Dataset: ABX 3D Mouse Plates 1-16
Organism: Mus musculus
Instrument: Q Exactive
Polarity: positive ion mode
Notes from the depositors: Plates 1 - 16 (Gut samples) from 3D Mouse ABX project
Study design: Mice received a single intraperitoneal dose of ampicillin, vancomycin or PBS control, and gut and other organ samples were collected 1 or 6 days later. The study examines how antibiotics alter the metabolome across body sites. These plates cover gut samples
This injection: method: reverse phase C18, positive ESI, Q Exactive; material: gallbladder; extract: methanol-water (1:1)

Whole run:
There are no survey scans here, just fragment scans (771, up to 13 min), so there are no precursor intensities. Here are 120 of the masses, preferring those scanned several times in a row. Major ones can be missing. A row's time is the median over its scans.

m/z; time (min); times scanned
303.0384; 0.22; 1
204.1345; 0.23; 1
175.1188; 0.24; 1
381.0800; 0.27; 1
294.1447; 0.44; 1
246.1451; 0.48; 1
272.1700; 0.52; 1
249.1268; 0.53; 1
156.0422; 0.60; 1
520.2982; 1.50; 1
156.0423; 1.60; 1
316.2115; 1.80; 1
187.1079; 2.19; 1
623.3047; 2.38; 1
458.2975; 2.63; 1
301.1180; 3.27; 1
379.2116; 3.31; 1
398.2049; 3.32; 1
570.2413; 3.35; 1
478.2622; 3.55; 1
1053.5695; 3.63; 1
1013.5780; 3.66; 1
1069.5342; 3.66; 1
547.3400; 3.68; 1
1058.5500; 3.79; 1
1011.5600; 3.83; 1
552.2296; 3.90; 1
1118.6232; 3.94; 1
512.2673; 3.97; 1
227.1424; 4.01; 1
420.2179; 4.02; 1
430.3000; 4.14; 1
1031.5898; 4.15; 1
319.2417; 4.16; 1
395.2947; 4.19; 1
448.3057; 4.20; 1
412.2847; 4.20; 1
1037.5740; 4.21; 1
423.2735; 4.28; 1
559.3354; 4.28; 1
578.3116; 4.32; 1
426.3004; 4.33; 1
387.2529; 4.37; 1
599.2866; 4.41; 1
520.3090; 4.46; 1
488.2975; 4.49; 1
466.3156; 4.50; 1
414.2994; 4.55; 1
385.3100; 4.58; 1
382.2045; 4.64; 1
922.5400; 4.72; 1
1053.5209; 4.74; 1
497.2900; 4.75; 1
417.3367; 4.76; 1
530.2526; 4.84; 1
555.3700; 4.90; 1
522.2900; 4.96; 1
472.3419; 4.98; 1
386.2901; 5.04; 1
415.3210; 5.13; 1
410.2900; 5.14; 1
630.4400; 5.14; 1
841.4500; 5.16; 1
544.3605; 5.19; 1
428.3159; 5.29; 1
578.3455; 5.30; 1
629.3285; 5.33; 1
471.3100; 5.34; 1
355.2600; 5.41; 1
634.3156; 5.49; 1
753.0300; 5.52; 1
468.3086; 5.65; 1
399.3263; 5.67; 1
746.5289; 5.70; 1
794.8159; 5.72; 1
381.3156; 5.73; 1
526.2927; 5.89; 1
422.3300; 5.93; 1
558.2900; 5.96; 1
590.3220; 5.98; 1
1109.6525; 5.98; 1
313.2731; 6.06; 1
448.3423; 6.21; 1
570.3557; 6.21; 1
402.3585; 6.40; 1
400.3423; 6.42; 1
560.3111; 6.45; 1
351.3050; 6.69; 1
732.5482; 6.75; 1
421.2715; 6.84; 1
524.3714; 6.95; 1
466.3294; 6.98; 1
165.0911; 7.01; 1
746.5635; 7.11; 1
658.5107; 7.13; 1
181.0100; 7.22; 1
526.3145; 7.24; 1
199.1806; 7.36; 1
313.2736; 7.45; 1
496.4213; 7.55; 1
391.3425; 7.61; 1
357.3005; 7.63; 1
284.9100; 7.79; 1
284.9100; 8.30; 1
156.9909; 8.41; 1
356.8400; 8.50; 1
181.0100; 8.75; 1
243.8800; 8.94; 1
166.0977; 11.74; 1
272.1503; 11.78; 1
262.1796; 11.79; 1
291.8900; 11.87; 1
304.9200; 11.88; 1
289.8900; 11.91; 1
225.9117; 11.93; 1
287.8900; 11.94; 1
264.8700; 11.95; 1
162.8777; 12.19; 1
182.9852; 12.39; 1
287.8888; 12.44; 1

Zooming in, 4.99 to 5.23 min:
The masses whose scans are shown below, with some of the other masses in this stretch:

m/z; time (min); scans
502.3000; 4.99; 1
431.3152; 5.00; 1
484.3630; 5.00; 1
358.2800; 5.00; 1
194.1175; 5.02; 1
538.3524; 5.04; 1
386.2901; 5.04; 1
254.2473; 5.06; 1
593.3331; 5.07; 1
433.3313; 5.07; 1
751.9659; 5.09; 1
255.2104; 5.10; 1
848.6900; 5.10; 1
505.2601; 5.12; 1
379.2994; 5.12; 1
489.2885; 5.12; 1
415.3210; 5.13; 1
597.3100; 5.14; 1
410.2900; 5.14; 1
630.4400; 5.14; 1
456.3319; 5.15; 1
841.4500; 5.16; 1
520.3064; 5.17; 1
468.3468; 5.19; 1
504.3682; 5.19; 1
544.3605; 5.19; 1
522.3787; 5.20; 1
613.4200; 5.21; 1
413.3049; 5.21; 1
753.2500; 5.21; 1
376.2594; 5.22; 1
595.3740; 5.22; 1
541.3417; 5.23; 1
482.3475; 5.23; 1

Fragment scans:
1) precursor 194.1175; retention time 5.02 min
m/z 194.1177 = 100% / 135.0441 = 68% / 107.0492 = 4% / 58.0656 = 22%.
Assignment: Tentatively (4-carboxyphenyl)methyl-trimethylazanium, C[N+](C)(C)Cc1ccc(C(=O)O)cc1 (C11H16NO2, [M]+).
Possible structures for C11H16NO2 [M]+ (probability): (4-carboxyphenyl)methyl-trimethylazanium, C[N+](C)(C)Cc1ccc(C(=O)O)cc1: 0.58; (3-carboxyphenyl)methyl-trimethylazanium, C[N+](C)(C)Cc1cccc(C(=O)O)c1: 0.06; not listed: 0.36
Peaks: 58.0656 = C3H8N+; 107.0492 = C7H7O+ loss of C4H9NO; 135.0441 = C8H7O2+ loss of C3H9N; 194.1177 = C11H16NO2+ precursor

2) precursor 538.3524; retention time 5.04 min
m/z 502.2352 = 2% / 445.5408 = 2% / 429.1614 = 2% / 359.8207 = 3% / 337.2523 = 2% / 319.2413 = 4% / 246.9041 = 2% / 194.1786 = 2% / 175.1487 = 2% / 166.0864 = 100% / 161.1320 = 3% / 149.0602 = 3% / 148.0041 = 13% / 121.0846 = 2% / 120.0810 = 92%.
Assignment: Composition C33H48NO5+; not identified further. Likely class: Steroids and steroid derivatives.
Peaks: 120.0810 = C8H10N+; 166.0864 = C9H12NO2+

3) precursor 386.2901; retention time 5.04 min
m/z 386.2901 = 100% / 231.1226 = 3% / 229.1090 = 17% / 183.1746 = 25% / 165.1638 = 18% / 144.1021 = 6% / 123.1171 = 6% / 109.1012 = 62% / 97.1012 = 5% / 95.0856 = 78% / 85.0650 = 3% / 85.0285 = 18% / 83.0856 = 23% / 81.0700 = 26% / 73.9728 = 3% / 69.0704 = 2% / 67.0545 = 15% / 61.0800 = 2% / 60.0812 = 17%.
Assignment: Composition C21H40NO5+; not identified further.
Peaks: 60.0812 = C3H10N+; 67.0545 = C5H7+; 81.0700 = C6H9+; 83.0856 = C6H11+; 85.0285 = C4H5O2+; 95.0856 = C7H11+; 97.1012 = C7H13+; 109.1012 = C8H13+; 123.1171 = C9H15+; 144.1021 = C7H14NO2+; 165.1638 = C12H21+; 183.1746 = C12H23O+; 231.1226 = C11H19O5+; 386.2901 = C21H40NO5+ precursor

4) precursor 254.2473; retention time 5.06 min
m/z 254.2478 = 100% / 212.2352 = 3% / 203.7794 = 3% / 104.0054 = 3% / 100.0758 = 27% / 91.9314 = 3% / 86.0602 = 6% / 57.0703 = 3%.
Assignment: Composition C16H32NO+; not identified further.
Peaks: 57.0703 = C4H9+; 86.0602 = C4H8NO+; 100.0758 = C5H10NO+; 254.2478 = C16H32NO+ precursor

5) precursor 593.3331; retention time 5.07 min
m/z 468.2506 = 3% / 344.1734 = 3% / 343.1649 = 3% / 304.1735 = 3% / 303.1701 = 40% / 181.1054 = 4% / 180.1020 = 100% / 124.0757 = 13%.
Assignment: Tentatively Urobilinogen, CCC1=C(C)C(Cc2[nH]c(Cc3[nH]c(CC4NC(=O)C(C)=C4CC)c(C)c3CCC(=O)O)c(CCC(=O)O)c2C)NC1=O (C33H44N4O6, [M+H]+).
Possible structures for C33H44N4O6 [M+H]+ (probability): Urobilinogen, CCC1=C(C)C(Cc2[nH]c(Cc3[nH]c(CC4NC(=O)C(C)=C4CC)c(C)c3CCC(=O)O)c(CCC(=O)O)c2C)NC1=O: 0.70; CCC1=C(C)C(Cc2[nH]c(Cc3[nH]c(CC4NC(=O)C(CC)=C4C)c(C)c3CCC(=O)O)c(CCC(=O)O)c2C)NC1=O: 0.06; not listed: 0.24
Peaks: 124.0757 = C7H10NO+; 180.1020 = C10H14NO2+; 303.1701 = C17H23N2O3+

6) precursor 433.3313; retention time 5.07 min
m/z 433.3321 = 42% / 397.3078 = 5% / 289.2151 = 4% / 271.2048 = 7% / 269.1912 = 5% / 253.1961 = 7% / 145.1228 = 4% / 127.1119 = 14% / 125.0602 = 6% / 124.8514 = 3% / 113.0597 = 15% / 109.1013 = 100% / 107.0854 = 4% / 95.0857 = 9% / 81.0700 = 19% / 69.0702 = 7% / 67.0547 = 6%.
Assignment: Composition C27H45O4+; not identified further.
Peaks: 67.0547 = C5H7+; 69.0702 = C5H9+; 81.0700 = C6H9+; 95.0857 = C7H11+; 109.1013 = C8H13+; 113.0597 = C6H9O2+; 125.0602 = C7H9O2+; 127.1119 = C8H15O+; 271.2048 = C19H27O+; 433.3321 = C27H45O4+ precursor

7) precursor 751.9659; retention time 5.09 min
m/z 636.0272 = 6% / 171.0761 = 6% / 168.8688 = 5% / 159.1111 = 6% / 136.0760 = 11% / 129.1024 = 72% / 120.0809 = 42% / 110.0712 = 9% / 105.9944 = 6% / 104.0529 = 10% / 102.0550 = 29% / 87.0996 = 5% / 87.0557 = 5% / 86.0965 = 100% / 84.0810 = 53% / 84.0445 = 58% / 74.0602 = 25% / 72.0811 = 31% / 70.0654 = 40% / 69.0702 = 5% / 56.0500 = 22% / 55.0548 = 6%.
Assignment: Low-mass fragments fit 171.0761 C7H11N2O3+, 136.0760 C8H10NO+, 129.1024 C6H13N2O+, 120.0809 C8H10N+, 110.0712 C5H8N3+, 102.0550 C4H8NO2+, 87.0557 C3H7N2O+, 86.0965 C5H12N+, 84.0810 C5H10N+, 84.0445 C4H6NO+, 74.0602 C3H8NO+, 72.0811 C4H10N+, 70.0654 C4H8N+, 69.0702 C5H9+, 56.0500 C3H6N+, 55.0548 C4H7+. Formula: undetermined. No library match.

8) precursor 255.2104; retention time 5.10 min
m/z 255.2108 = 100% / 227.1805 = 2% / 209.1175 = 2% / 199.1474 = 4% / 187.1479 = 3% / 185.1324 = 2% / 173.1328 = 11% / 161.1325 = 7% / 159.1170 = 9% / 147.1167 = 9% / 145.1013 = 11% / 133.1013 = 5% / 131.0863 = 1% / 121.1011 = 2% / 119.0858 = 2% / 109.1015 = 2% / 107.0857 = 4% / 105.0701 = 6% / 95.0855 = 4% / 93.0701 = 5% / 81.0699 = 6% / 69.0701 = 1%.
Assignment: Composition C19H27+; not identified further.
Possible structures for C19H30O2 [M+H-2H2O]+ (probability): CC12C=CCC1C1C(O)CC3CC(O)CCC3(C)C1CC2: 0.10; not listed: 0.90
Peaks: 69.0701 = C5H9+; 81.0699 = C6H9+; 93.0701 = C7H9+; 95.0855 = C7H11+; 105.0701 = C8H9+; 107.0857 = C8H11+; 109.1015 = C8H13+; 119.0858 = C9H11+; 121.1011 = C9H13+; 131.0863 = C10H11+; 133.1013 = C10H13+; 145.1013 = C11H13+; 147.1167 = C11H15+; 159.1170 = C12H15+ loss of C7H12; 161.1325 = C12H17+ loss of C7H10; 173.1328 = C13H17+ loss of C6H10; 185.1324 = C14H17+ loss of C5H10; 187.1479 = C14H19+ loss of C5H8; 199.1474 = C15H19+ loss of C4H8; 227.1805 = C17H23+ loss of C2H4; 255.2108 = C19H27+ precursor

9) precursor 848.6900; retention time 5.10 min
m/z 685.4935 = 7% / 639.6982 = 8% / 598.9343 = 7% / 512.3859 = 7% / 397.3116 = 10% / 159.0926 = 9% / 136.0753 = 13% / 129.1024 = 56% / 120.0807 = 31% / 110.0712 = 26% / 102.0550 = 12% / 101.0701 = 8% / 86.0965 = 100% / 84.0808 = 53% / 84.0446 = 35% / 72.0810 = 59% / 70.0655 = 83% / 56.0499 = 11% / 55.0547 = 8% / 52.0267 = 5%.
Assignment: A weak lead: CAR 16:0;O, C23H45NO5, [2M+NH4]+. Another ion of the same compound would help confirm this.
Peaks: 55.0547 = C4H7+; 56.0499 = C3H6N+; 70.0655 = C4H8N+; 72.0810 = C4H10N+; 84.0446 = C4H6NO+; 84.0808 = C5H10N+; 86.0965 = C5H12N+; 101.0701 = C4H9N2O+; 102.0550 = C4H8NO2+; 110.0712 = C5H8N3+; 120.0807 = C8H10N+; 129.1024 = C6H13N2O+; 136.0753 = C8H10NO+; 159.0926 = C10H11N2+; 397.3116 = C27H41O2+

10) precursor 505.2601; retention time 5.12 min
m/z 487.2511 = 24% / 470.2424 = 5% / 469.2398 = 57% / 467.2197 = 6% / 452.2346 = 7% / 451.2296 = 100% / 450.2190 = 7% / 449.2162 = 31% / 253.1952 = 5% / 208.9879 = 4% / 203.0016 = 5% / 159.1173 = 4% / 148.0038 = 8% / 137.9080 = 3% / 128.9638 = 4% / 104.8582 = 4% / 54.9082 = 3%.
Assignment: Losses from the precursor: H2O to 487.2511, 2 H2O to 469.2398, 3 H2O to 451.2296. Formula: undetermined. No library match.

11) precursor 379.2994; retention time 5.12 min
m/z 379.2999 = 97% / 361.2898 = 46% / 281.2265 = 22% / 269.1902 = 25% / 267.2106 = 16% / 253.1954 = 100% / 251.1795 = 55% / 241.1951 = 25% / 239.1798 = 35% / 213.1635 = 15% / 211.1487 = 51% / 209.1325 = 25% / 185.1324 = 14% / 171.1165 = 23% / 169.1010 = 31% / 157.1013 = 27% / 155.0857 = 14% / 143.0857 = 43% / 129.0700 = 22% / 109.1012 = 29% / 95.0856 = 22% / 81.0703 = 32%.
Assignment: Composition C27H39O+; not identified further. Likely class: Steroids and steroid derivatives.
Peaks: 81.0703 = C6H9+; 95.0856 = C7H11+; 109.1012 = C8H13+; 129.0700 = C10H9+; 143.0857 = C11H11+; 155.0857 = C12H11+; 157.1013 = C12H13+; 169.1010 = C13H13+; 171.1165 = C13H15+; 185.1324 = C14H17+; 209.1325 = C16H17+; 211.1487 = C16H19+; 213.1635 = C16H21+; 239.1798 = C18H23+; 241.1951 = C18H25+; 251.1795 = C19H23+; 253.1954 = C19H25+; 267.2106 = C20H27+; 269.1902 = C19H25O+; 281.2265 = C21H29+ loss of C6H10O; 361.2898 = C27H37+ loss of H2O; 379.2999 = C27H39O+ precursor

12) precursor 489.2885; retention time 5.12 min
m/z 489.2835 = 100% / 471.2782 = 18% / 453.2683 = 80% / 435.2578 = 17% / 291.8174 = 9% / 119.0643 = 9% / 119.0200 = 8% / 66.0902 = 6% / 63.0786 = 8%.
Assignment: Losses from the precursor: H2O to 471.2782, 2 H2O to 453.2683, 3 H2O to 435.2578. Formula candidates: C26H41N4O3S+, score 0.15. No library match.

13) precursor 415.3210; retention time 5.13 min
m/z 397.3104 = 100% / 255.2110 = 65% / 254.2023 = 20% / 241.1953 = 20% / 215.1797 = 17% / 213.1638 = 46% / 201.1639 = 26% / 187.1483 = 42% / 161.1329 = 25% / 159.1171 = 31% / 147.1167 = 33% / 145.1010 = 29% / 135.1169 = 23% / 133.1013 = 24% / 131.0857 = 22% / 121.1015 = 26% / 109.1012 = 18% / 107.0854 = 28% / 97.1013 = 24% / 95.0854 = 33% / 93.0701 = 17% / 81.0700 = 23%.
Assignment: Composition C27H43O3+; not identified further. Likely class: Steroids and steroid derivatives.
Peaks: 81.0700 = C6H9+; 93.0701 = C7H9+; 95.0854 = C7H11+; 97.1013 = C7H13+; 107.0854 = C8H11+; 109.1012 = C8H13+; 121.1015 = C9H13+; 131.0857 = C10H11+; 133.1013 = C10H13+; 135.1169 = C10H15+; 145.1010 = C11H13+; 147.1167 = C11H15+; 159.1171 = C12H15+; 161.1329 = C12H17+; 187.1483 = C14H19+; 201.1639 = C15H21+; 213.1638 = C16H21+; 215.1797 = C16H23+; 241.1953 = C18H25+; 254.2023 = C19H26+•; 255.2110 = C19H27+; 397.3104 = C27H41O2+ loss of H2O

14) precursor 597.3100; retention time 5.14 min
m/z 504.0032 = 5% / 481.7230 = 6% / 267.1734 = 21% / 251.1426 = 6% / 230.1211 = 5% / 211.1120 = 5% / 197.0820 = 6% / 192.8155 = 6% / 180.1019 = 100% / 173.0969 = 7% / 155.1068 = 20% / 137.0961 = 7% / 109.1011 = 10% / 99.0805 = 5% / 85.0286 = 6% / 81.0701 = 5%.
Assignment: Low-mass fragments fit 155.1068 C9H15O2+, 137.0961 C9H13O+, 109.1011 C8H13+, 99.0805 C6H11O+, 85.0286 C4H5O2+, 81.0701 C6H9+. Formula: undetermined. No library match.

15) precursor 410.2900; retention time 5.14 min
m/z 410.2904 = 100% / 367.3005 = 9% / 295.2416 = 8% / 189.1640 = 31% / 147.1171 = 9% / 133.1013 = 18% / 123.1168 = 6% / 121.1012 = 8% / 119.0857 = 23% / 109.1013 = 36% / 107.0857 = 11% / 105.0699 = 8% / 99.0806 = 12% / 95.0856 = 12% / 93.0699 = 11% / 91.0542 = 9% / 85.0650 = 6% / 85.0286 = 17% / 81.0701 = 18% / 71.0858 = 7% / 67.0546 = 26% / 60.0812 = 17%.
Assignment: [M+H]+ of CAR 16:3;O, C23H39NO5 (rule-based lipid annotation).
Peaks: 60.0812 = C3H10N+; 67.0546 = C5H7+; 71.0858 = C5H11+; 81.0701 = C6H9+; 85.0286 = C4H5O2+; 85.0650 = C5H9O+; 91.0542 = C7H7+; 93.0699 = C7H9+; 95.0856 = C7H11+; 99.0806 = C6H11O+; 105.0699 = C8H9+; 107.0857 = C8H11+; 109.1013 = C8H13+; 119.0857 = C9H11+; 121.1012 = C9H13+; 123.1168 = C9H15+; 133.1013 = C10H13+; 147.1171 = C11H15+; 189.1640 = C14H21+; 295.2416 = C22H31+; 410.2904 = C23H40NO5+ precursor

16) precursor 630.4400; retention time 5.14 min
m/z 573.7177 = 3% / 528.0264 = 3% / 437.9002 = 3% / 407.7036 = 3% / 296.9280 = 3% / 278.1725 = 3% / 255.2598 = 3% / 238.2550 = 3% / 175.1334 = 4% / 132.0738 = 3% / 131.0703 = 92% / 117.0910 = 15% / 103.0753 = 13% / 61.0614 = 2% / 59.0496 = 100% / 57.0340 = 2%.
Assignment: C30H64NO12+; most likely C30H60O12 as [M+NH4]+. No structure assigned.
Possible structures for C30H60O12 [M+NH4]+ (probability): CC(O)COC(C)COC(C)COC(C)COC(C)COC(C)COC(C)COC(C)COC(C)COC(C)C(=O)O (in silico): 0.11; CC(O)COC(C)COC(C)COC(C)COC(C)COC(C)COC(C)COC(C)COC(C)COCCC(=O)O: 0.04; not listed: 0.85
Peaks: 59.0496 = C3H7O+; 103.0753 = C5H11O2+; 117.0910 = C6H13O2+; 131.0703 = C6H11O3+

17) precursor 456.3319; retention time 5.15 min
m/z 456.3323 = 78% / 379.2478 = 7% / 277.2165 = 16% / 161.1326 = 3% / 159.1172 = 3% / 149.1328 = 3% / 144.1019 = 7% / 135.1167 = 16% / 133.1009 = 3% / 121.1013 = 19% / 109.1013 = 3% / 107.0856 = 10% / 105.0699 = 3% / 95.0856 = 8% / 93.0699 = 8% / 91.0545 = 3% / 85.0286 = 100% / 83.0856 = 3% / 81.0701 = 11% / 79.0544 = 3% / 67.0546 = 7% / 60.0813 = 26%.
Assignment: Fragments are those of a acylcarnitine. Mass fits CAR 18:2;O2, C25H45NO6, as [M+H]+.
Peaks: 60.0813 = C3H10N+; 67.0546 = C5H7+; 81.0701 = C6H9+; 85.0286 = C4H5O2+; 93.0699 = C7H9+; 95.0856 = C7H11+; 107.0856 = C8H11+; 121.1013 = C9H13+; 135.1167 = C10H15+; 144.1019 = C7H14NO2+; 277.2165 = C18H29O2+; 379.2478 = C22H35O5+; 456.3323 = C25H46NO6+ precursor

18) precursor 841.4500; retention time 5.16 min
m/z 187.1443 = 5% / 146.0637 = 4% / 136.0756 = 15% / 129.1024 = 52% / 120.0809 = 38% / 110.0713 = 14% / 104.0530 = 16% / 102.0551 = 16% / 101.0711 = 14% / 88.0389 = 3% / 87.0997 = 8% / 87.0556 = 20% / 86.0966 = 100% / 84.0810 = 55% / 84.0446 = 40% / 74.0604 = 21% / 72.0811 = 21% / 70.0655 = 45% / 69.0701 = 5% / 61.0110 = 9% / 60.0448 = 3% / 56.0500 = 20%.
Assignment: Low-mass fragments fit 136.0756 C8H10NO+, 129.1024 C6H13N2O+, 120.0809 C8H10N+, 110.0713 C5H8N3+, 102.0551 C4H8NO2+, 101.0711 C4H9N2O+, 87.0556 C3H7N2O+, 86.0966 C5H12N+, 84.0810 C5H10N+, 84.0446 C4H6NO+, 74.0604 C3H8NO+, 72.0811 C4H10N+, 70.0655 C4H8N+, 56.0500 C3H6N+. Formula: undetermined. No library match.

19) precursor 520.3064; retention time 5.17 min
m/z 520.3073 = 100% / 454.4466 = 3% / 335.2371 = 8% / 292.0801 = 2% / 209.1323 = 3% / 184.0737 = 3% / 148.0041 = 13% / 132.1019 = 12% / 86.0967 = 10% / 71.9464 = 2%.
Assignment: Low-mass fragments fit 132.1019 C6H14NO2+, 86.0967 C5H12N+. Formula: undetermined. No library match.

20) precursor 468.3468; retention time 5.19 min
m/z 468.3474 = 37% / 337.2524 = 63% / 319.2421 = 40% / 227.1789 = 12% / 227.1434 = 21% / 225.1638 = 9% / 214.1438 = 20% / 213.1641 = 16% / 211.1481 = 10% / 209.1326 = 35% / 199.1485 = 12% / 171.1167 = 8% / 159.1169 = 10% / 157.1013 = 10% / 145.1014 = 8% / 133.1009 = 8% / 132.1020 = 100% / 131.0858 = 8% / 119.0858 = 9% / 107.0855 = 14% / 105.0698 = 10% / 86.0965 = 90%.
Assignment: Level 3: related to the [M+H-2H2O]+ ion of Ile-DCA, CCC(C)C(NC(=O)CCC(C)C1CCC2C3CCC4CC(O)CCC4(C)C3CC(O)C12C)C(=O)O, with -H2 (-2.0157 Da). Ion formula C30H46NO3+. The link is tentative.
Peaks: 86.0965 = C5H12N+; 105.0698 = C8H9+; 107.0855 = C8H11+; 119.0858 = C9H11+; 131.0858 = C10H11+; 132.1020 = C6H14NO2+; 133.1009 = C10H13+; 145.1014 = C11H13+; 157.1013 = C12H13+; 159.1169 = C12H15+; 171.1167 = C13H15+; 199.1485 = C15H19+; 209.1326 = C16H17+; 211.1481 = C16H19+; 213.1641 = C16H21+; 214.1438 = C11H20NO3+; 225.1638 = C17H21+; 227.1434 = C16H19O+; 227.1789 = C17H23+; 319.2421 = C24H31+; 337.2524 = C24H33O+; 468.3474 = C30H46NO3+ precursor

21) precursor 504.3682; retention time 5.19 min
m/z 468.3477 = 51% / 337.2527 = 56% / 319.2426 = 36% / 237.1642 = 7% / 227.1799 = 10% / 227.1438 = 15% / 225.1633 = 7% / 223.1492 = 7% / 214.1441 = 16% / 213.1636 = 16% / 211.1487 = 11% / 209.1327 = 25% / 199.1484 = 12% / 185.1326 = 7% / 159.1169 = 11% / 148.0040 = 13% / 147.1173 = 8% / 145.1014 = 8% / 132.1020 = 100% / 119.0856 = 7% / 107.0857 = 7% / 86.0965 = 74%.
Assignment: Likely Leucocholic acid, CC(C)CC(NC(=O)CCC(C)C1CCC2C3C(O)CC4CC(O)CCC4(C)C3CC(O)C12C)C(=O)O or a close isomer (C30H51NO6, [M+H-H2O]+). Likely class: Steroids and steroid derivatives.
Peaks: 86.0965 = C5H12N+; 107.0857 = C8H11+; 119.0856 = C9H11+; 132.1020 = C6H14NO2+; 145.1014 = C11H13+; 147.1173 = C11H15+; 159.1169 = C12H15+; 185.1326 = C14H17+; 199.1484 = C15H19+; 209.1327 = C16H17+; 211.1487 = C16H19+; 213.1636 = C16H21+; 214.1441 = C11H20NO3+; 223.1492 = C17H19+; 225.1633 = C17H21+; 227.1438 = C16H19O+; 227.1799 = C17H23+; 237.1642 = C18H21+; 468.3477 = C30H46NO3+ loss of 2 H2O

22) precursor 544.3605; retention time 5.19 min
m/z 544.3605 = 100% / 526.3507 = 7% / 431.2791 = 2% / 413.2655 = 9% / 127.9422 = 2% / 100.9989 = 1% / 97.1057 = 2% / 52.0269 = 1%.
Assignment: Likely Ile-CA, CCC(C)C(NC(=O)CCC(C)C1CCC2C3C(O)CC4CC(O)CCC4(C)C3CC(O)C12C)C(=O)O or a close isomer (C30H51NO6, [M+Na]+).
Possible structures for C30H51NO6 [M+Na]+ (probability): Ile-CA, CCC(C)C(NC(=O)CCC(C)C1CCC2C3C(O)CC4CC(O)CCC4(C)C3CC(O)C12C)C(=O)O: 0.16; Leucocholic acid, CC(C)CC(NC(=O)CCC(C)C1CCC2C3C(O)CC4CC(O)CCC4(C)C3CC(O)C12C)C(=O)O: 0.14; CC(CCC(=O)NCCCCCC(=O)O)C1CCC2C3C(O)CC4CC(O)CCC4(C)C3CC(O)C12C: 0.14; CCC(C)C(NC(=O)CCC(C)C1CCC2C3CC(O)C4CC(O)CCC4(C)C3CC(O)C12C)C(=O)O: 0.07; not listed: 0.49
Peaks: 413.2655 = C24H38NaO4+; 431.2791 = C26H39O5+; 526.3507 = C30H49NNaO5+ loss of H2O; 544.3605 = C30H51NNaO6+ precursor

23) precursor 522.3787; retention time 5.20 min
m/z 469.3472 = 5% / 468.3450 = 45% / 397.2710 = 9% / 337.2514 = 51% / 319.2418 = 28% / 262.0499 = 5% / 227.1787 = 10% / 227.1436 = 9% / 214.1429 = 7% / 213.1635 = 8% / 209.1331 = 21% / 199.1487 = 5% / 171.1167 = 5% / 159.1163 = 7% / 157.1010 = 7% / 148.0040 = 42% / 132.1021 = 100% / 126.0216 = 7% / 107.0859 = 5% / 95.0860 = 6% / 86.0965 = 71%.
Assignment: Elutes with scan 21, and the two masses fit one molecule, C30H51NO6, as [M+H-H2O]+ there and [M+H]+ here. Leucocholic acid, CC(C)CC(NC(=O)CCC(C)C1CCC2C3C(O)CC4CC(O)CCC4(C)C3CC(O)C12C)C(=O)O or a close isomer (C30H51NO6, [M+H]+). Likely class: Steroids and steroid derivatives.
Possible structures for C30H51NO6 [M+H]+ (probability): Leucocholic acid, CC(C)CC(NC(=O)CCC(C)C1CCC2C3C(O)CC4CC(O)CCC4(C)C3CC(O)C12C)C(=O)O: 0.08; Ile-CA, CCC(C)C(NC(=O)CCC(C)C1CCC2C3C(O)CC4CC(O)CCC4(C)C3CC(O)C12C)C(=O)O: 0.06; CC(CCC(=O)NCCCCCC(=O)O)C1CCC2C3C(O)CC4CC(O)CCC4(C)C3CC(O)C12C: 0.06; CCC(C)C(NC(=O)CCC(C)C1CCC2C3CC(O)C4CC(O)CCC4(C)C3CC(O)C12C)C(=O)O: 0.03; COC(=O)C(NC(=O)CCC(C)C1CCC2C3C(O)CC4CC(O)CCC4(C)C3CC(O)C12C)C(C)C: 0.03; not listed: 0.74
Peaks: 86.0965 = C5H12N+; 95.0860 = C7H11+; 107.0859 = C8H11+; 132.1021 = C6H14NO2+; 157.1010 = C12H13+; 159.1163 = C12H15+; 171.1167 = C13H15+; 199.1487 = C15H19+; 209.1331 = C16H17+; 213.1635 = C16H21+; 227.1436 = C16H19O+; 468.3450 = C27H48O6+•

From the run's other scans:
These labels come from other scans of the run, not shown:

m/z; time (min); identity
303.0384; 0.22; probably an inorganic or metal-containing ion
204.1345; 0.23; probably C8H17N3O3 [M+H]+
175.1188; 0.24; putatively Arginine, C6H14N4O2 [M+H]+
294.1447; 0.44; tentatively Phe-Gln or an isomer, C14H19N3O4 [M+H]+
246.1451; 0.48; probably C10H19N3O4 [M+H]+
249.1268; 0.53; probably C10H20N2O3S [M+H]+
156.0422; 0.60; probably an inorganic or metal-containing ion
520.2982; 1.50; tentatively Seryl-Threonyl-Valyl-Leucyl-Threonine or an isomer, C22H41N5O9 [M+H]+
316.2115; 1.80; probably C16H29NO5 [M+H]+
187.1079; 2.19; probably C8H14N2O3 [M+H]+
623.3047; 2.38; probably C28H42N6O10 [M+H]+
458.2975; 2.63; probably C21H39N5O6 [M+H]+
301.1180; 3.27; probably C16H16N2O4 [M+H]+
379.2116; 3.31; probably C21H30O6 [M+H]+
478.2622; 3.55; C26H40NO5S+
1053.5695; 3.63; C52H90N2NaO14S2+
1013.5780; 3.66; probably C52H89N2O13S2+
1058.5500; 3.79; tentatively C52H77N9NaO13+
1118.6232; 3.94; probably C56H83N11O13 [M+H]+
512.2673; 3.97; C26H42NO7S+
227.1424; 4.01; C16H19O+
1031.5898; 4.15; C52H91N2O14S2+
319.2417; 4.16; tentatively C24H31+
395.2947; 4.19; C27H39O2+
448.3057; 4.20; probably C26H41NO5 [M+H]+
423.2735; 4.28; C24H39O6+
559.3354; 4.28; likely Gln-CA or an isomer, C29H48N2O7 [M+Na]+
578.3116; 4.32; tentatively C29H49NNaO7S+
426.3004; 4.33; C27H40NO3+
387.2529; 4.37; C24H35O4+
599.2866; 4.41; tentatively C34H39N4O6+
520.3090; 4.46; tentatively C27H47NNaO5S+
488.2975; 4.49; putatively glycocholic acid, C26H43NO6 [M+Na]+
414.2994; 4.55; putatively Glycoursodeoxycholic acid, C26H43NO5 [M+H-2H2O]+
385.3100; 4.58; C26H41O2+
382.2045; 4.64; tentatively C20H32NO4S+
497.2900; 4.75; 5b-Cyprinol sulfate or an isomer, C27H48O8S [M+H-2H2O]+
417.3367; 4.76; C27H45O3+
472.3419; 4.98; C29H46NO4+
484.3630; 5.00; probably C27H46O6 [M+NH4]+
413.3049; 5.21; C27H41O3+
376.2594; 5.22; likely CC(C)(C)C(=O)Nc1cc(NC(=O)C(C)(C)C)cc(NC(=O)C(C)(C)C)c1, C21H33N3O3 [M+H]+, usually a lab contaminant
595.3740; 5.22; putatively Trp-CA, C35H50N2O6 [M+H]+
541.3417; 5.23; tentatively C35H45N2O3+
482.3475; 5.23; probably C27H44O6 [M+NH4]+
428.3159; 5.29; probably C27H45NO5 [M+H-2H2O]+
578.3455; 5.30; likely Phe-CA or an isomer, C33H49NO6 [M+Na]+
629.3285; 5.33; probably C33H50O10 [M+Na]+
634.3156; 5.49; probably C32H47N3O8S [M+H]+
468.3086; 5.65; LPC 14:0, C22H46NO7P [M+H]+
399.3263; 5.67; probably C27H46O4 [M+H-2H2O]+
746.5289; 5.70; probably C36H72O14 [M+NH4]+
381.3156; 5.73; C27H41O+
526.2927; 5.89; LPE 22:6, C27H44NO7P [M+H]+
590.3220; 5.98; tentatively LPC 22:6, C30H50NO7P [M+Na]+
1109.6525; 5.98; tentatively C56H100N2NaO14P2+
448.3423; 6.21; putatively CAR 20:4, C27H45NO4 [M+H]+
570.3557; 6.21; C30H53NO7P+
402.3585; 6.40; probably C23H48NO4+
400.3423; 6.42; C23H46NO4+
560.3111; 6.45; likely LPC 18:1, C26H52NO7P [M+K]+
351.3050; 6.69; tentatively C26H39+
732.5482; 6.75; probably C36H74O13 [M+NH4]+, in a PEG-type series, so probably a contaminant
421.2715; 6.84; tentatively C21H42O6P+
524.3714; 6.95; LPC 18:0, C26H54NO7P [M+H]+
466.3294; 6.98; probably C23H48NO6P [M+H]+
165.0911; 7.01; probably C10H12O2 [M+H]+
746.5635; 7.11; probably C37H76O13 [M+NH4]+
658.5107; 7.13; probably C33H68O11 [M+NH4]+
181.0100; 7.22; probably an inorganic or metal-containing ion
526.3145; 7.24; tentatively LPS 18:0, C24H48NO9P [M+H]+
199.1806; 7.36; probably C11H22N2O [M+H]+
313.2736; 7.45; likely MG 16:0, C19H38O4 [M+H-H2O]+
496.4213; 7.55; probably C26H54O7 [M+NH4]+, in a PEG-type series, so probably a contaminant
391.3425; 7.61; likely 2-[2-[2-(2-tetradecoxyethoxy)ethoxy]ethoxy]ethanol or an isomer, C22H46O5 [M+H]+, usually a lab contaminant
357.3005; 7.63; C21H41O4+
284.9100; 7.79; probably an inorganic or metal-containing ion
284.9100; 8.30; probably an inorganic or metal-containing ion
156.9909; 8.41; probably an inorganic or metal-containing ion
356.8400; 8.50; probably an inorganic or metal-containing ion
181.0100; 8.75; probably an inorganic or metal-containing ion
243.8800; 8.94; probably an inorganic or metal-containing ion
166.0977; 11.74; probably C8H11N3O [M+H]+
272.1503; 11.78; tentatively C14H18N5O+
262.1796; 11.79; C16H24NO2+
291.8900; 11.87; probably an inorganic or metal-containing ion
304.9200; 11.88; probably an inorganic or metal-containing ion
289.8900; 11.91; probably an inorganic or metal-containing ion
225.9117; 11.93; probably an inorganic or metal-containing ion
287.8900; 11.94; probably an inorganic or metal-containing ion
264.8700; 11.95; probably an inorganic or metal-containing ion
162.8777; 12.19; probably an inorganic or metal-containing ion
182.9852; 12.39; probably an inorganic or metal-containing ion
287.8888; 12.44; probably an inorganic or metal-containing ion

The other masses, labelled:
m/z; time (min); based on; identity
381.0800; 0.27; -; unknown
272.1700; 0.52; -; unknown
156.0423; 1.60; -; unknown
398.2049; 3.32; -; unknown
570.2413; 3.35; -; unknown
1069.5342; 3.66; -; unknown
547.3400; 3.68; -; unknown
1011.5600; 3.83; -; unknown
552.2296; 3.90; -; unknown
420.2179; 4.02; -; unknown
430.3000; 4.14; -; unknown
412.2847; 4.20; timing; probably [M+H-2H2O]+ of the molecule that gives 448.3057 (C26H41NO5)
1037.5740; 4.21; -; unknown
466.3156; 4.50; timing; probably [M+H]+ of the molecule that gives 488.2975 (putatively glycocholic acid)
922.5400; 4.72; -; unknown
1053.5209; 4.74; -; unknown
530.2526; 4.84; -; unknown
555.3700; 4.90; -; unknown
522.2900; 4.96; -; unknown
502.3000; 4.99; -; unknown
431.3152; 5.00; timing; probably [M+H-2H2O]+ of the molecule that gives 484.3630 (C27H46O6)
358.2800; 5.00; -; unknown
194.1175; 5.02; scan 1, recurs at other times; tentatively (4-carboxyphenyl)methyl-trimethylazanium, C11H16NO2 [M]+, usually a lab contaminant (perhaps background, or a peak's tail)
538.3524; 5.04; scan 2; C33H48NO5+
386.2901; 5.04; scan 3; C21H40NO5+
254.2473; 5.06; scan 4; C16H32NO+
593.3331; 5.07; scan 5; tentatively Urobilinogen, C33H44N4O6 [M+H]+
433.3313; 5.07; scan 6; C27H45O4+
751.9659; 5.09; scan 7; unknown
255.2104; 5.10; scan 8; C19H27+
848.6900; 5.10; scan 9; tentatively CAR 16:0;O, C23H45NO5 [2M+NH4]+
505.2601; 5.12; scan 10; unknown
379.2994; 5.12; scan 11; C27H39O+
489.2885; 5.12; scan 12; unknown
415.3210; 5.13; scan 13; C27H43O3+
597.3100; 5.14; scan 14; unknown
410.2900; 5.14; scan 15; CAR 16:3;O, C23H39NO5 [M+H]+
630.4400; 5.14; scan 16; probably C30H60O12 [M+NH4]+
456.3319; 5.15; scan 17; CAR 18:2;O2, C25H45NO6 [M+H]+
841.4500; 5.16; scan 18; unknown
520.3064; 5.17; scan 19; unknown
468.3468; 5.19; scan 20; C30H46NO3+
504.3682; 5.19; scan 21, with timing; probably [M+H-H2O]+ of the molecule that gives 522.3787 (Leucocholic acid or an isomer)
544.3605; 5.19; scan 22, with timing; likely Ile-CA or an isomer, C30H51NO6 [M+Na]+, though it may just be [M+Na]+ of the molecule that gives 522.3787 (Leucocholic acid or an isomer)
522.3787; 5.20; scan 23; Leucocholic acid or an isomer, C30H51NO6 [M+H]+
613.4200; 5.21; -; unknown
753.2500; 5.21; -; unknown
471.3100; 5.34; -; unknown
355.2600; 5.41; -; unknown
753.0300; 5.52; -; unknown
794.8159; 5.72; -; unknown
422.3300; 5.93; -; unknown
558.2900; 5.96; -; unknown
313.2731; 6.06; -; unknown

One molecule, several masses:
- At 4.20 min, 2 masses probably come from one molecule, C26H41NO5: 448.3057 [M+H]+ and 412.2847 [M+H-2H2O]+.
- At 4.49 min, 2 masses probably come from one molecule, putatively glycocholic acid (C26H43NO6): 488.2975 [M+Na]+ and 466.3156 [M+H]+.
- At 5.00 min, 2 masses probably come from one molecule, C27H46O6: 484.3630 [M+NH4]+ and 431.3152 [M+H-2H2O]+.
- At 5.20 min, 2 masses probably come from one molecule, Leucocholic acid or an isomer (C30H51NO6): 522.3787 [M+H]+ and 504.3682 [M+H-H2O]+.